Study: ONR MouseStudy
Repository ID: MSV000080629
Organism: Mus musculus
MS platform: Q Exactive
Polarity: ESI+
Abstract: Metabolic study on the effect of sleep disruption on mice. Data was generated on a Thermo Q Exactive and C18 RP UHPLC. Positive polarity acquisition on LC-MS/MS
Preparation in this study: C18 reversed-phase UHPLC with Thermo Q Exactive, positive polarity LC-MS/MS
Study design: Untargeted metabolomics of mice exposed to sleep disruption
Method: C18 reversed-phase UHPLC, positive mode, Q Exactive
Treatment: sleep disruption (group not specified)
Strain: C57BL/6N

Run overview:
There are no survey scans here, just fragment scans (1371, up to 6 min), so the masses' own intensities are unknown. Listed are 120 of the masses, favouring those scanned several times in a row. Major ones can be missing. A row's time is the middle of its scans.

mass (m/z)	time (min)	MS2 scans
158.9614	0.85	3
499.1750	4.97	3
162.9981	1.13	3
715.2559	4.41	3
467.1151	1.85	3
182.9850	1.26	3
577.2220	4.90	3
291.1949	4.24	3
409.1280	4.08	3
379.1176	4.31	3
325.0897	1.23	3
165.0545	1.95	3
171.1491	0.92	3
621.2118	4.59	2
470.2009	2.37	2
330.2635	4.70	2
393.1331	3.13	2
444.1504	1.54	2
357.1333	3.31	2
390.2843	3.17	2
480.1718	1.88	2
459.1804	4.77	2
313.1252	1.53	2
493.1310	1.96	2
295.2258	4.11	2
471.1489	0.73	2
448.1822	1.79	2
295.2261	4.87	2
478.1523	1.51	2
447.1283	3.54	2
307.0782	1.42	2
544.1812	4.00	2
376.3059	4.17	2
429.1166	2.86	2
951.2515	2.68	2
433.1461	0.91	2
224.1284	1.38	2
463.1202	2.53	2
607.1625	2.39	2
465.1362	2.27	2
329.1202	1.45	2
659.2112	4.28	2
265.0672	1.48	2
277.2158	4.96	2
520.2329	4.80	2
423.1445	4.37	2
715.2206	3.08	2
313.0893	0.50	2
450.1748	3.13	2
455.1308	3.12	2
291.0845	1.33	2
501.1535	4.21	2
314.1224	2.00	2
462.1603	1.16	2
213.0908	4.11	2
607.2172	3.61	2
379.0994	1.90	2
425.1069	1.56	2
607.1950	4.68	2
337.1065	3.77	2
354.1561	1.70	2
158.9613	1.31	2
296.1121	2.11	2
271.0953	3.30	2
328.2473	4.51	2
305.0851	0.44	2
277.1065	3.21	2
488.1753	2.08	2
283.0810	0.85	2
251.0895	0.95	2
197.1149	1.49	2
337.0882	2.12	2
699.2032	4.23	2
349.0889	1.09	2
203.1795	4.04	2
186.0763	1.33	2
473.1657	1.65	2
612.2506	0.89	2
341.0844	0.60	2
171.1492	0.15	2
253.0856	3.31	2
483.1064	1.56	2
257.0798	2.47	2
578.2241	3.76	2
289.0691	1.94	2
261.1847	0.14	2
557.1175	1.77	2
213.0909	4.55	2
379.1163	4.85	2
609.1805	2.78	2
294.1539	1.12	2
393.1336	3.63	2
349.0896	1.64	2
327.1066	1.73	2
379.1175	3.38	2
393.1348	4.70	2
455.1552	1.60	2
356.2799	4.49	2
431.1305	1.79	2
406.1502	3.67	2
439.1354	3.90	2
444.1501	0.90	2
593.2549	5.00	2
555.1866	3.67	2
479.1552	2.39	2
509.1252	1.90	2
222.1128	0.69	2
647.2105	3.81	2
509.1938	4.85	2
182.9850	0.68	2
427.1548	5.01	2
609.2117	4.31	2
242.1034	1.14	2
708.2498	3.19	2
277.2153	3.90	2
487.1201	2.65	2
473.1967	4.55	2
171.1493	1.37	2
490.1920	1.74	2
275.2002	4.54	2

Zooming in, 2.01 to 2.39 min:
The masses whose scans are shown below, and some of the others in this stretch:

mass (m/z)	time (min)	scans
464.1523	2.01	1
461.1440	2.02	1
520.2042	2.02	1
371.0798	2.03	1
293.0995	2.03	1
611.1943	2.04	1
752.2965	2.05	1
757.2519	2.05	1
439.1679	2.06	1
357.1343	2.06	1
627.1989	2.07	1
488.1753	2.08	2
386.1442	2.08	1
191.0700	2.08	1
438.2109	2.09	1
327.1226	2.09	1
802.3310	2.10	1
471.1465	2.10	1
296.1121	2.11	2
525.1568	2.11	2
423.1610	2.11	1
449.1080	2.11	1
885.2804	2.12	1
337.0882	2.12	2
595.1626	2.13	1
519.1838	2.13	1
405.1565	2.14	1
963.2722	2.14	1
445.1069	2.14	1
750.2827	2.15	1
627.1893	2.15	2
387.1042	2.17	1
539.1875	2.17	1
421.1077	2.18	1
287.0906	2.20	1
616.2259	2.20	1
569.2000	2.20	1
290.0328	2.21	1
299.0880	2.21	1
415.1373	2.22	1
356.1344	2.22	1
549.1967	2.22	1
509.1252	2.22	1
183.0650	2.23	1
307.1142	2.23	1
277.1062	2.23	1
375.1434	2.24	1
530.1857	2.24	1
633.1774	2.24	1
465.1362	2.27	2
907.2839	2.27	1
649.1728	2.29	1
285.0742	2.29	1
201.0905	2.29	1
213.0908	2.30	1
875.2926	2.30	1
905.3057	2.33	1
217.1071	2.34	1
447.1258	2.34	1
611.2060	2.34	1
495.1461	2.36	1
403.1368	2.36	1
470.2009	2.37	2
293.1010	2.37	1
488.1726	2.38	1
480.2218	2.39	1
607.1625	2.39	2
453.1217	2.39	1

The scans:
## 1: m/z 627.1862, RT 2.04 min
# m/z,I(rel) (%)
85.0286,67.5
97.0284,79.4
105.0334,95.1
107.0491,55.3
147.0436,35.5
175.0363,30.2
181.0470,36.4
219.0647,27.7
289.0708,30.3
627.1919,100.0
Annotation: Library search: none. No confident formula. Small ions: 85.0286 C4H5O2+.

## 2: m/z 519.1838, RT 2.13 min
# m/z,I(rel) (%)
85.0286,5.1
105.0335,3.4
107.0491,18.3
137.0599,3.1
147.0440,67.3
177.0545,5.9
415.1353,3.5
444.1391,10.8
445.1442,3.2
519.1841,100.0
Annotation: Best ion formula, uncertain: C26H31O11+. Confidence 0.59.
Annotated peaks:
- m/z 519.1841 C26H31O11+ precursor
- m/z 444.1391 C23H24O9+•
- m/z 177.0545 C10H9O3+
- m/z 137.0599 C8H9O2+
- m/z 107.0491 C7H7O+
- m/z 105.0335 C7H5O+
- m/z 85.0286 C4H5O2+

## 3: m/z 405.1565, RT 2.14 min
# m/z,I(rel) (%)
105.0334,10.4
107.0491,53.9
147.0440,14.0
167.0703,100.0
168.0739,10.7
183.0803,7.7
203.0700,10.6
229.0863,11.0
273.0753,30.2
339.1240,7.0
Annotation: The ion is C21H25O8+. Confidence 1.00.
Annotated peaks:
- m/z 339.1240 C20H19O5+
- m/z 273.0753 C15H13O5+
- m/z 229.0863 C14H13O3+
- m/z 203.0700 C12H11O3+
- m/z 183.0803 C13H11O+
- m/z 167.0703 C9H11O3+
- m/z 107.0491 C7H7O+
- m/z 105.0334 C7H5O+

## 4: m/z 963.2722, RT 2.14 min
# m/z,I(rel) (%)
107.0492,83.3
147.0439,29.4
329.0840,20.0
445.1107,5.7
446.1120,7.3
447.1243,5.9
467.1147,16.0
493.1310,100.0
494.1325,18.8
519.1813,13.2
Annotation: Ion C42H52NaO24+, likely [2M+Na]+ of C21H26O12; structure open. This ion alone may not settle the call. Confidence 0.92.
Annotated peaks:
- m/z 329.0840 C12H18NaO9+
- m/z 107.0492 C7H7O+

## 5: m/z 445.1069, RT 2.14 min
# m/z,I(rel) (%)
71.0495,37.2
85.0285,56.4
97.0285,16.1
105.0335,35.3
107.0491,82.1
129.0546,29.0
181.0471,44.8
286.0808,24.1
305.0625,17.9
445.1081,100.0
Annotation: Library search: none. No confident formula. Small ions: 85.0285 C4H5O2+.

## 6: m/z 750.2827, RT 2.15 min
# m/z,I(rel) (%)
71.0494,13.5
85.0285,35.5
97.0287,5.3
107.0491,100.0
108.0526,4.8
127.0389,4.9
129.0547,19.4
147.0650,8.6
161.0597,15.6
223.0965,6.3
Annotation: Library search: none. Ranked ion formulas (unconfirmed): C32H48NO19+ 0.40. Small ions: 85.0285 C4H5O2+.

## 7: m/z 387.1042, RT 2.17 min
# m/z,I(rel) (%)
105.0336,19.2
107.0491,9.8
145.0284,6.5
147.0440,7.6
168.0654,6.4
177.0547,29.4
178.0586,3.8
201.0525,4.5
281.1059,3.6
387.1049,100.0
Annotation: Ion C18H20NaO8+, likely [M+Na]+ of C18H20O8; structure open. This ion alone may not settle the call. Confidence 0.78.
Annotated peaks:
- m/z 387.1049 C18H20NaO8+ precursor
- m/z 201.0525 C10H10NaO3+
- m/z 177.0547 C10H9O3+
- m/z 145.0284 C9H5O2+
- m/z 107.0491 C7H7O+
- m/z 105.0336 C7H5O+

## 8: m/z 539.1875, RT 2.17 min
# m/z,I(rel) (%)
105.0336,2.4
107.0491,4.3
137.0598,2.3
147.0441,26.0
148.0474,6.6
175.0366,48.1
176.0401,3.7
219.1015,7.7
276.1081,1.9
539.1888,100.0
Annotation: Best ion formula, uncertain: C27H32NaO10+. Confidence 0.61.
Annotated peaks:
- m/z 539.1888 C27H32NaO10+ precursor
- m/z 219.1015 C13H15O3+
- m/z 175.0366 C8H8NaO3+
- m/z 137.0598 C8H9O2+
- m/z 107.0491 C7H7O+
- m/z 105.0336 C7H5O+

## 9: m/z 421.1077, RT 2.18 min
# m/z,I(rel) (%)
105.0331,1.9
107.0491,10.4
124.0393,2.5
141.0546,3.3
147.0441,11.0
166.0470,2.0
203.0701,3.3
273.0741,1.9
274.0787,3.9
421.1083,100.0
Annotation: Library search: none. No confident formula.

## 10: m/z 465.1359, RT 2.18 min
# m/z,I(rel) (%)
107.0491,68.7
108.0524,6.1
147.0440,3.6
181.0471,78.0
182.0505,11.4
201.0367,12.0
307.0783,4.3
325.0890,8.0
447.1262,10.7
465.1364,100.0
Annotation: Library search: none. Ranked ion formulas (unconfirmed): C18H29N2O8S2+ 0.25. Neutral losses: H2O to 447.1262.

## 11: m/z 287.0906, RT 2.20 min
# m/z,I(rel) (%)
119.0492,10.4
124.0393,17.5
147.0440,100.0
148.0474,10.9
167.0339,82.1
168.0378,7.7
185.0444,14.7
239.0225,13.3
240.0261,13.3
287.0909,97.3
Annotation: [M+H]+ of C16H14O5, probably Sakuranetin, COc1cc(O)c2c(c1)OC(c1ccc(O)cc1)CC2=O. Confidence 0.72.
Annotated peaks:
- m/z 287.0909 C16H15O5+ precursor
- m/z 185.0444 C8H9O5+
- m/z 167.0339 C8H7O4+
- m/z 119.0492 C8H7O+
Structure candidates for C16H14O5 [M+H]+, most likely first:
- Sakuranetin, COc1cc(O)c2c(c1)OC(c1ccc(O)cc1)CC2=O, p=72%
- none of these, p=28%

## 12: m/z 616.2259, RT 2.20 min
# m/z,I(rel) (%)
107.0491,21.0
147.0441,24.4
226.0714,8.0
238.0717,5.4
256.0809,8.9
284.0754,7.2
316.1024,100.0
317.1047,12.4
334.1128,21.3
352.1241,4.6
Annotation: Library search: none. Ranked ion formulas (unconfirmed): C27H38NO15+ 0.24.

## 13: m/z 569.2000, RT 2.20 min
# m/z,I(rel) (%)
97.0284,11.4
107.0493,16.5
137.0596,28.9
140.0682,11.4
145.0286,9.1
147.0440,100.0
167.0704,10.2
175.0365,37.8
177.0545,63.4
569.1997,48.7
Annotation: Best ion formula, uncertain: C28H34NaO11+. This scan alone may not settle the call. Confidence 0.68.
Annotated peaks:
- m/z 569.1997 C28H34NaO11+ precursor
- m/z 177.0545 C10H9O3+
- m/z 175.0365 C8H8NaO3+
- m/z 167.0704 C9H11O3+
- m/z 145.0286 C9H5O2+
- m/z 137.0596 C8H9O2+
- m/z 107.0493 C7H7O+
- m/z 97.0284 C5H5O2+

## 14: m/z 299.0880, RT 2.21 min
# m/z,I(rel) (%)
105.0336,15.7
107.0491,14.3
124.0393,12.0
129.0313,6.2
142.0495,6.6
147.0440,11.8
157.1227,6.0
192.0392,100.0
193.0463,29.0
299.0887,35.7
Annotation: Best ion formula, uncertain: C15H16NaO5+. Confidence 0.57.
Annotated peaks:
- m/z 299.0887 C15H16NaO5+ precursor
- m/z 193.0463 C8H10NaO4+
- m/z 192.0392 C8H9NaO4+•
- m/z 129.0313 C7H6NaO+
- m/z 107.0491 C7H7O+
- m/z 105.0336 C7H5O+

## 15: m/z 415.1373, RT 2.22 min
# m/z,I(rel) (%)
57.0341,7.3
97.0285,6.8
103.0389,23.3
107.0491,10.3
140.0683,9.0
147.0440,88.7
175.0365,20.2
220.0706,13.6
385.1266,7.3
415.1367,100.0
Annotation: Best ion formula, uncertain: C20H24NaO8+. This scan alone may not settle the call. Confidence 0.54.
Annotated peaks:
- m/z 415.1367 C20H24NaO8+ precursor
- m/z 385.1266 C19H22NaO7+ (CH2O lost)
- m/z 220.0706 C10H13NaO4+•
- m/z 175.0365 C8H8NaO3+
- m/z 107.0491 C7H7O+
- m/z 103.0389 C4H7O3+
- m/z 97.0285 C5H5O2+
- m/z 57.0341 C3H5O+

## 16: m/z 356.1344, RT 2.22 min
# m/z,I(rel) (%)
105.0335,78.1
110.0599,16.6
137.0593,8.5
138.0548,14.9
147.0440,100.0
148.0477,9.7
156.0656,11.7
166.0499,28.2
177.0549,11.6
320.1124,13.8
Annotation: Best ion formula, uncertain: C16H22NO8+. Confidence 0.68.
Annotated peaks:
- m/z 320.1124 C16H18NO6+ (2 H2O lost)
- m/z 177.0549 C10H9O3+
- m/z 166.0499 C8H8NO3+
- m/z 156.0656 C7H10NO3+
- m/z 138.0548 C7H8NO2+
- m/z 137.0593 C8H9O2+
- m/z 110.0599 C6H8NO+
- m/z 105.0335 C7H5O+

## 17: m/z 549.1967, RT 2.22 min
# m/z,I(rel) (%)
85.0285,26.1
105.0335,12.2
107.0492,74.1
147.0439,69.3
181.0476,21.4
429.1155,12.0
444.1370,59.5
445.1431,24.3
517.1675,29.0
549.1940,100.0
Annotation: Best ion formula, uncertain: C27H33O12+. Confidence 0.83.
Annotated peaks:
- m/z 549.1940 C27H33O12+ precursor
- m/z 517.1675 C26H29O11+ (CH4O lost)
- m/z 429.1155 C22H21O9+
- m/z 107.0492 C7H7O+
- m/z 105.0335 C7H5O+
- m/z 85.0285 C4H5O2+

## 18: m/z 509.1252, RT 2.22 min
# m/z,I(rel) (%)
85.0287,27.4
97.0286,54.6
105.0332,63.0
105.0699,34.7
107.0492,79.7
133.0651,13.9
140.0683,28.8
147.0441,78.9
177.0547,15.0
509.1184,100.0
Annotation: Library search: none. No confident formula. Small ions: 105.0699 C8H9+, 85.0287 C4H5O2+.

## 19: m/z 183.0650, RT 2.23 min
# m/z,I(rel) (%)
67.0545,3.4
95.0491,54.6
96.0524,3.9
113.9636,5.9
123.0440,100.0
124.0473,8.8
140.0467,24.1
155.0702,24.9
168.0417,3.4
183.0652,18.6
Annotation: Level 2: Syringaldehyde | C9H10O4 | [M+H]+ | c1(O)c(OC)cc(C=O)cc1OC.
Annotated peaks:
- m/z 183.0652 C9H11O4+ precursor
- m/z 155.0702 C8H11O3+ (CO lost)
- m/z 140.0467 C7H8O3+•
- m/z 123.0440 C7H7O2+ (C2H4O2 lost)
- m/z 95.0491 C6H7O+ (C3H4O3 lost)
- m/z 67.0545 C5H7+

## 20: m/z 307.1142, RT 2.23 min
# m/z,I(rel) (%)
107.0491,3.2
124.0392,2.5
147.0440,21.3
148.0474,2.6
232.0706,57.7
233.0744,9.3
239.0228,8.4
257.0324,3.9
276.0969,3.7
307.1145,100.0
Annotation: Best ion formula, uncertain: C14H20NaO6+. Confidence 0.61.
Annotated peaks:
- m/z 307.1145 C14H20NaO6+ precursor
- m/z 232.0706 C11H13NaO4+•
- m/z 107.0491 C7H7O+

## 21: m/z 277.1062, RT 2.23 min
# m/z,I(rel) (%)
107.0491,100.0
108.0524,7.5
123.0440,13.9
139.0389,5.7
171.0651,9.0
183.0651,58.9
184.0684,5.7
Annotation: Ion C15H17O5+, likely [M+H]+ of C15H16O5; structure open. Confidence 0.99.
Annotated peaks:
- m/z 183.0651 C9H11O4+ (C6H6O lost)
- m/z 171.0651 C8H11O4+
- m/z 139.0389 C7H7O3+
- m/z 123.0440 C7H7O2+
- m/z 107.0491 C7H7O+
Structure candidates for C15H16O5 [M+H]+, most likely first:
- COc1cc(O)c(Cc2ccccc2O)c(OC)c1O (in silico), p=7%
- COc1cc(Cc2ccccc2O)c(O)c(OC)c1O (in silico), p=3%
- none of these, p=90%

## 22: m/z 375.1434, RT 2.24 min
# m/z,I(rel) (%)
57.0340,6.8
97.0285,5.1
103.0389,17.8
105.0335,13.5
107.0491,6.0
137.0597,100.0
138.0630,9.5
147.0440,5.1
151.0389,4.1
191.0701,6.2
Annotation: Ion C20H23O7+, likely [M+H]+ of C20H22O7; structure open. Confidence 0.83.
Annotated peaks:
- m/z 191.0701 C11H11O3+
- m/z 151.0389 C8H7O3+
- m/z 137.0597 C8H9O2+
- m/z 107.0491 C7H7O+
- m/z 105.0335 C7H5O+
- m/z 103.0389 C4H7O3+
- m/z 97.0285 C5H5O2+
- m/z 57.0340 C3H5O+

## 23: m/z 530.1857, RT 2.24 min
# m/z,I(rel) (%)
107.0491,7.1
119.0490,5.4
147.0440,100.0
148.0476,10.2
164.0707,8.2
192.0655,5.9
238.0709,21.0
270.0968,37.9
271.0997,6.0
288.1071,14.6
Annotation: Best ion formula, uncertain: C23H32NO13+. Confidence 0.83.
Annotated peaks:
- m/z 288.1071 C12H18NO7+
- m/z 270.0968 C12H16NO6+
- m/z 238.0709 C11H12NO5+
- m/z 192.0655 C10H10NO3+
- m/z 164.0707 C9H10NO2+
- m/z 119.0490 C8H7O+
- m/z 107.0491 C7H7O+

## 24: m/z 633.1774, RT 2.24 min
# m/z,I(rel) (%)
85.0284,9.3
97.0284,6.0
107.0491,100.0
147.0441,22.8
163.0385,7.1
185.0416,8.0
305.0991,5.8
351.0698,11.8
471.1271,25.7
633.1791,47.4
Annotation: Best ion formula, uncertain: C28H34NaO15+. Confidence 0.84.
Annotated peaks:
- m/z 633.1791 C28H34NaO15+ precursor
- m/z 471.1271 C22H24NaO10+
- m/z 305.0991 C14H18NaO6+
- m/z 185.0416 C6H10NaO5+
- m/z 163.0385 C9H7O3+
- m/z 107.0491 C7H7O+
- m/z 97.0284 C5H5O2+
- m/z 85.0284 C4H5O2+

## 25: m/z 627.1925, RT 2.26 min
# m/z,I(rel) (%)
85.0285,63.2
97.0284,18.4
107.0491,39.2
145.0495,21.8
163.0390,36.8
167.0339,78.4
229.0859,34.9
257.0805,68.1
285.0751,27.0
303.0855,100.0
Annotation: Ion C28H35O16+, likely [M+H]+ of C28H34O16; structure open. Confidence 1.00. Likely class: Flavonoids.
Annotated peaks:
- m/z 303.0855 C16H15O6+
- m/z 285.0751 C16H13O5+
- m/z 257.0805 C15H13O4+
- m/z 229.0859 C14H13O3+
- m/z 167.0339 C8H7O4+
- m/z 163.0390 C9H7O3+
- m/z 145.0495 C6H9O4+
- m/z 107.0491 C7H7O+
- m/z 97.0284 C5H5O2+
- m/z 85.0285 C4H5O2+
Structure candidates for C28H34O16 [M+H]+, most likely first:
- COc1cc(O)c2c(c1)OC(c1ccc(O)cc1)C(OC1OC(CO)C(O)C(O)C1OC1OC(CO)C(O)C(O)C1O)C2=O (in silico), p=19%
- none of these, p=81%

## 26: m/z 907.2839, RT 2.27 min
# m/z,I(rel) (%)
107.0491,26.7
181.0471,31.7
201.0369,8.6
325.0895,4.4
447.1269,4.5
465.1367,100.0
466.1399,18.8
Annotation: Best ion formula, uncertain: C40H52NaO22+. Confidence 0.69.
Annotated peaks:
- m/z 325.0895 C13H18NaO8+
- m/z 201.0369 C6H10NaO6+
- m/z 181.0471 C7H10NaO4+
- m/z 107.0491 C7H7O+

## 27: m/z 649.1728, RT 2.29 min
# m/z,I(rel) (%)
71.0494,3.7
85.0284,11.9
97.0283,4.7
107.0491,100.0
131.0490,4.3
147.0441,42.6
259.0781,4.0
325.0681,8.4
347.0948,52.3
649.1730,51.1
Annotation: Ion C28H34NaO16+, likely [M+Na]+ of C28H34O16; structure open. This ion alone may not settle the call. Confidence 0.92.
Annotated peaks:
- m/z 649.1730 C28H34NaO16+ precursor
- m/z 347.0948 C12H20NaO10+
- m/z 325.0681 C16H14NaO6+
- m/z 131.0490 C9H7O+
- m/z 107.0491 C7H7O+
- m/z 97.0283 C5H5O2+
- m/z 85.0284 C4H5O2+

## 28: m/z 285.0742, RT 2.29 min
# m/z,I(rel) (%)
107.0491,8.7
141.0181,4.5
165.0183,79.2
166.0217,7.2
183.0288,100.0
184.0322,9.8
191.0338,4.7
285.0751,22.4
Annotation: Ion C16H13O5+, likely [M+H]+ of C16H12O5; structure open. Confidence 0.72.
Annotated peaks:
- m/z 285.0751 C16H13O5+ precursor
- m/z 191.0338 C10H7O4+ (C6H6O lost)
- m/z 183.0288 C8H7O5+
- m/z 165.0183 C8H5O4+
- m/z 141.0181 C6H5O4+
- m/z 107.0491 C7H7O+

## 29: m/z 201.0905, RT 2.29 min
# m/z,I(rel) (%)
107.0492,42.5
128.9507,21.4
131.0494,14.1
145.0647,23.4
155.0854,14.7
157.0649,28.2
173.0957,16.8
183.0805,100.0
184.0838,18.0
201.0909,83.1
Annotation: The ion is C13H13O2+. Confidence 1.00.
Annotated peaks:
- m/z 201.0909 C13H13O2+ precursor
- m/z 183.0805 C13H11O+ (H2O lost)
- m/z 173.0957 C12H13O+ (CO lost)
- m/z 157.0649 C11H9O+ (C2H4O lost)
- m/z 155.0854 C12H11+ (CH2O2 lost)
- m/z 145.0647 C10H9O+ (C3H4O lost)
- m/z 131.0494 C9H7O+ (C4H6O lost)
- m/z 107.0492 C7H7O+ (C6H6O lost)

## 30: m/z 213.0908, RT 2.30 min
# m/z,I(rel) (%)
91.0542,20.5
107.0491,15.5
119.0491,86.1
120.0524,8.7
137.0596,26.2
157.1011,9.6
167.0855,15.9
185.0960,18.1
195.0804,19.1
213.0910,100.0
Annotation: The ion is C14H13O2+. Confidence 1.00.
Annotated peaks:
- m/z 213.0910 C14H13O2+ precursor
- m/z 195.0804 C14H11O+ (H2O lost)
- m/z 185.0960 C13H13O+ (CO lost)
- m/z 167.0855 C13H11+ (CH2O2 lost)
- m/z 157.1011 C12H13+ (C2O2 lost)
- m/z 137.0596 C8H9O2+ (C6H4 lost)
- m/z 119.0491 C8H7O+ (C6H6O lost)
- m/z 107.0491 C7H7O+
- m/z 91.0542 C7H7+

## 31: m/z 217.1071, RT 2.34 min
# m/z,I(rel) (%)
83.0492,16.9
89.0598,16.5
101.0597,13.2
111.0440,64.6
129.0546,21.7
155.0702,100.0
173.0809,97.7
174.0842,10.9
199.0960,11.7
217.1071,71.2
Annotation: [M+H]+ of C10H16O5; best candidate, uncertain: Lactone G (AA-DEG), O=C1CCCCC(=O)OCCOCCO1. Confidence 0.62.
Annotated peaks:
- m/z 217.1071 C10H17O5+ precursor
- m/z 199.0960 C10H15O4+ (H2O lost)
- m/z 173.0809 C8H13O4+ (C2H4O lost)
- m/z 155.0702 C8H11O3+ (C2H6O2 lost)
- m/z 129.0546 C6H9O3+ (C4H8O2 lost)
- m/z 111.0440 C6H7O2+
- m/z 101.0597 C5H9O2+
- m/z 89.0598 C4H9O2+
- m/z 83.0492 C5H7O+
Structure candidates for C10H16O5 [M+H]+, most likely first:
- Lactone G (AA-DEG), O=C1CCCCC(=O)OCCOCCO1, p=62%
- none of these, p=38%

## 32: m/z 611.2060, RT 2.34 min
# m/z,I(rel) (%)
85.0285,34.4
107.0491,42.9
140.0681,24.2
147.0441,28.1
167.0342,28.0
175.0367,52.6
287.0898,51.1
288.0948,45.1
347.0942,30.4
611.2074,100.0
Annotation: Ion C30H36NaO12+, likely [M+Na]+ of C30H36O12; structure open. This scan alone may not settle the call. Confidence 0.85.
Annotated peaks:
- m/z 611.2074 C30H36NaO12+ precursor
- m/z 347.0942 C12H20NaO10+
- m/z 288.0948 C23H12+•
- m/z 175.0367 C8H8NaO3+
- m/z 167.0342 C8H7O4+
- m/z 107.0491 C7H7O+
- m/z 85.0285 C4H5O2+

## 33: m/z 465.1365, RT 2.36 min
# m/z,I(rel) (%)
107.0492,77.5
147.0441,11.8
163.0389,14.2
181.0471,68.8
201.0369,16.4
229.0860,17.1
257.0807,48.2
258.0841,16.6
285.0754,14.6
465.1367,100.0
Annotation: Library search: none. Ranked ion formulas (unconfirmed): C18H29N2O8S2+ 0.11. Neutral losses: C6H12O6 to 285.0754.

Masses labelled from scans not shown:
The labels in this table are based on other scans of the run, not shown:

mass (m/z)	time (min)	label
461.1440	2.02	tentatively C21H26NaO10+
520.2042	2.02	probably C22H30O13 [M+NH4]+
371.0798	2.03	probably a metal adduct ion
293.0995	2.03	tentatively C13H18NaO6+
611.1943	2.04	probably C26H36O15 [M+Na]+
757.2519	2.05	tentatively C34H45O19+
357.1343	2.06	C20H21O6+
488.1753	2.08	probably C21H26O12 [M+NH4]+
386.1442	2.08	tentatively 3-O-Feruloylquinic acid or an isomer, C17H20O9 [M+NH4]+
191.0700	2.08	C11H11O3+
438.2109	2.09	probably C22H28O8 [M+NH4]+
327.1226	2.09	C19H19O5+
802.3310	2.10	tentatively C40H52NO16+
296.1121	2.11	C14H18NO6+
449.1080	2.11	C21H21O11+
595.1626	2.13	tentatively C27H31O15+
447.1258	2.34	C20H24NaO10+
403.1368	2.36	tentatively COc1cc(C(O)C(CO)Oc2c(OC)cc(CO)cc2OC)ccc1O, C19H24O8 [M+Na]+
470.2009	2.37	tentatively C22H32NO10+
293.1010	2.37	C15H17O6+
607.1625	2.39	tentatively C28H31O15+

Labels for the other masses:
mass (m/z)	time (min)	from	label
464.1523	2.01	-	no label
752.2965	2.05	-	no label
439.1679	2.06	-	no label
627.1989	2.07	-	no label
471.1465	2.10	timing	probably [M+H]+ of the molecule that gives 488.1753 (C21H26O12)
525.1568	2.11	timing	probably [M+Na]+ of the molecule that gives 520.2042 (C22H30O13)
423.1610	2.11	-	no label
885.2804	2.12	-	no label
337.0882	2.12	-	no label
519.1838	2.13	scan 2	tentatively C26H31O11+
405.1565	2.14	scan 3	C21H25O8+
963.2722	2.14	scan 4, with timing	probably [2M+Na]+ of the molecule that gives 488.1753 (C21H26O12)
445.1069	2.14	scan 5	no label
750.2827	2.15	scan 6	no label
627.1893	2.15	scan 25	probably C28H34O16 [M+H]+
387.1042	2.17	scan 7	probably C18H20O8 [M+Na]+
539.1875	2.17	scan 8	tentatively C27H32NaO10+
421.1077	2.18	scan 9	no label
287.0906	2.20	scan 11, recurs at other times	likely Sakuranetin, C16H14O5 [M+H]+ (perhaps background, or a peak's tail)
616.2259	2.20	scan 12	no label
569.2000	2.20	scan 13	tentatively C28H34NaO11+
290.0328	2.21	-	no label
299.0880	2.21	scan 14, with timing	probably [M+Na]+ of the molecule that gives 277.1062 (C15H16O5)
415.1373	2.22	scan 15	tentatively C20H24NaO8+
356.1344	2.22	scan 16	tentatively C16H22NO8+
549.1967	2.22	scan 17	tentatively C27H33O12+
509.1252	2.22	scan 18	no label
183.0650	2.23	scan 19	putatively Syringaldehyde, C9H10O4 [M+H]+
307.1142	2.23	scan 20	tentatively C14H20NaO6+
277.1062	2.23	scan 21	probably C15H16O5 [M+H]+
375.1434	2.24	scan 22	probably C20H22O7 [M+H]+
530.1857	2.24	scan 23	tentatively C23H32NO13+
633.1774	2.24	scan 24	tentatively C28H34NaO15+
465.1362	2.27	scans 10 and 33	no label
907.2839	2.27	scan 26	tentatively C40H52NaO22+
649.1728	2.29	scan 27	probably C28H34O16 [M+Na]+
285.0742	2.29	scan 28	probably C16H12O5 [M+H]+
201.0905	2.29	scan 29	C13H13O2+
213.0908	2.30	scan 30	C14H13O2+
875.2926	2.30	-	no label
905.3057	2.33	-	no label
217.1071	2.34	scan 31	tentatively Lactone G (AA-DEG), C10H16O5 [M+H]+, usually a lab contaminant
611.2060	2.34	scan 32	probably C30H36O12 [M+Na]+
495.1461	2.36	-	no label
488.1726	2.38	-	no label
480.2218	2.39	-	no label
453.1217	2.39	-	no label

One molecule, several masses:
- At 2.02 min, 2 masses probably come from one molecule, C22H30O13: 520.2042 [M+NH4]+ and 525.1568 [M+Na]+.
- At 2.08 min, 3 masses probably come from one molecule, C21H26O12: 488.1753 [M+NH4]+, 471.1465 [M+H]+ and 963.2722 [2M+Na]+.
- At 2.23 min, 2 masses probably come from one molecule, C15H16O5: 277.1062 [M+H]+ and 299.0880 [M+Na]+.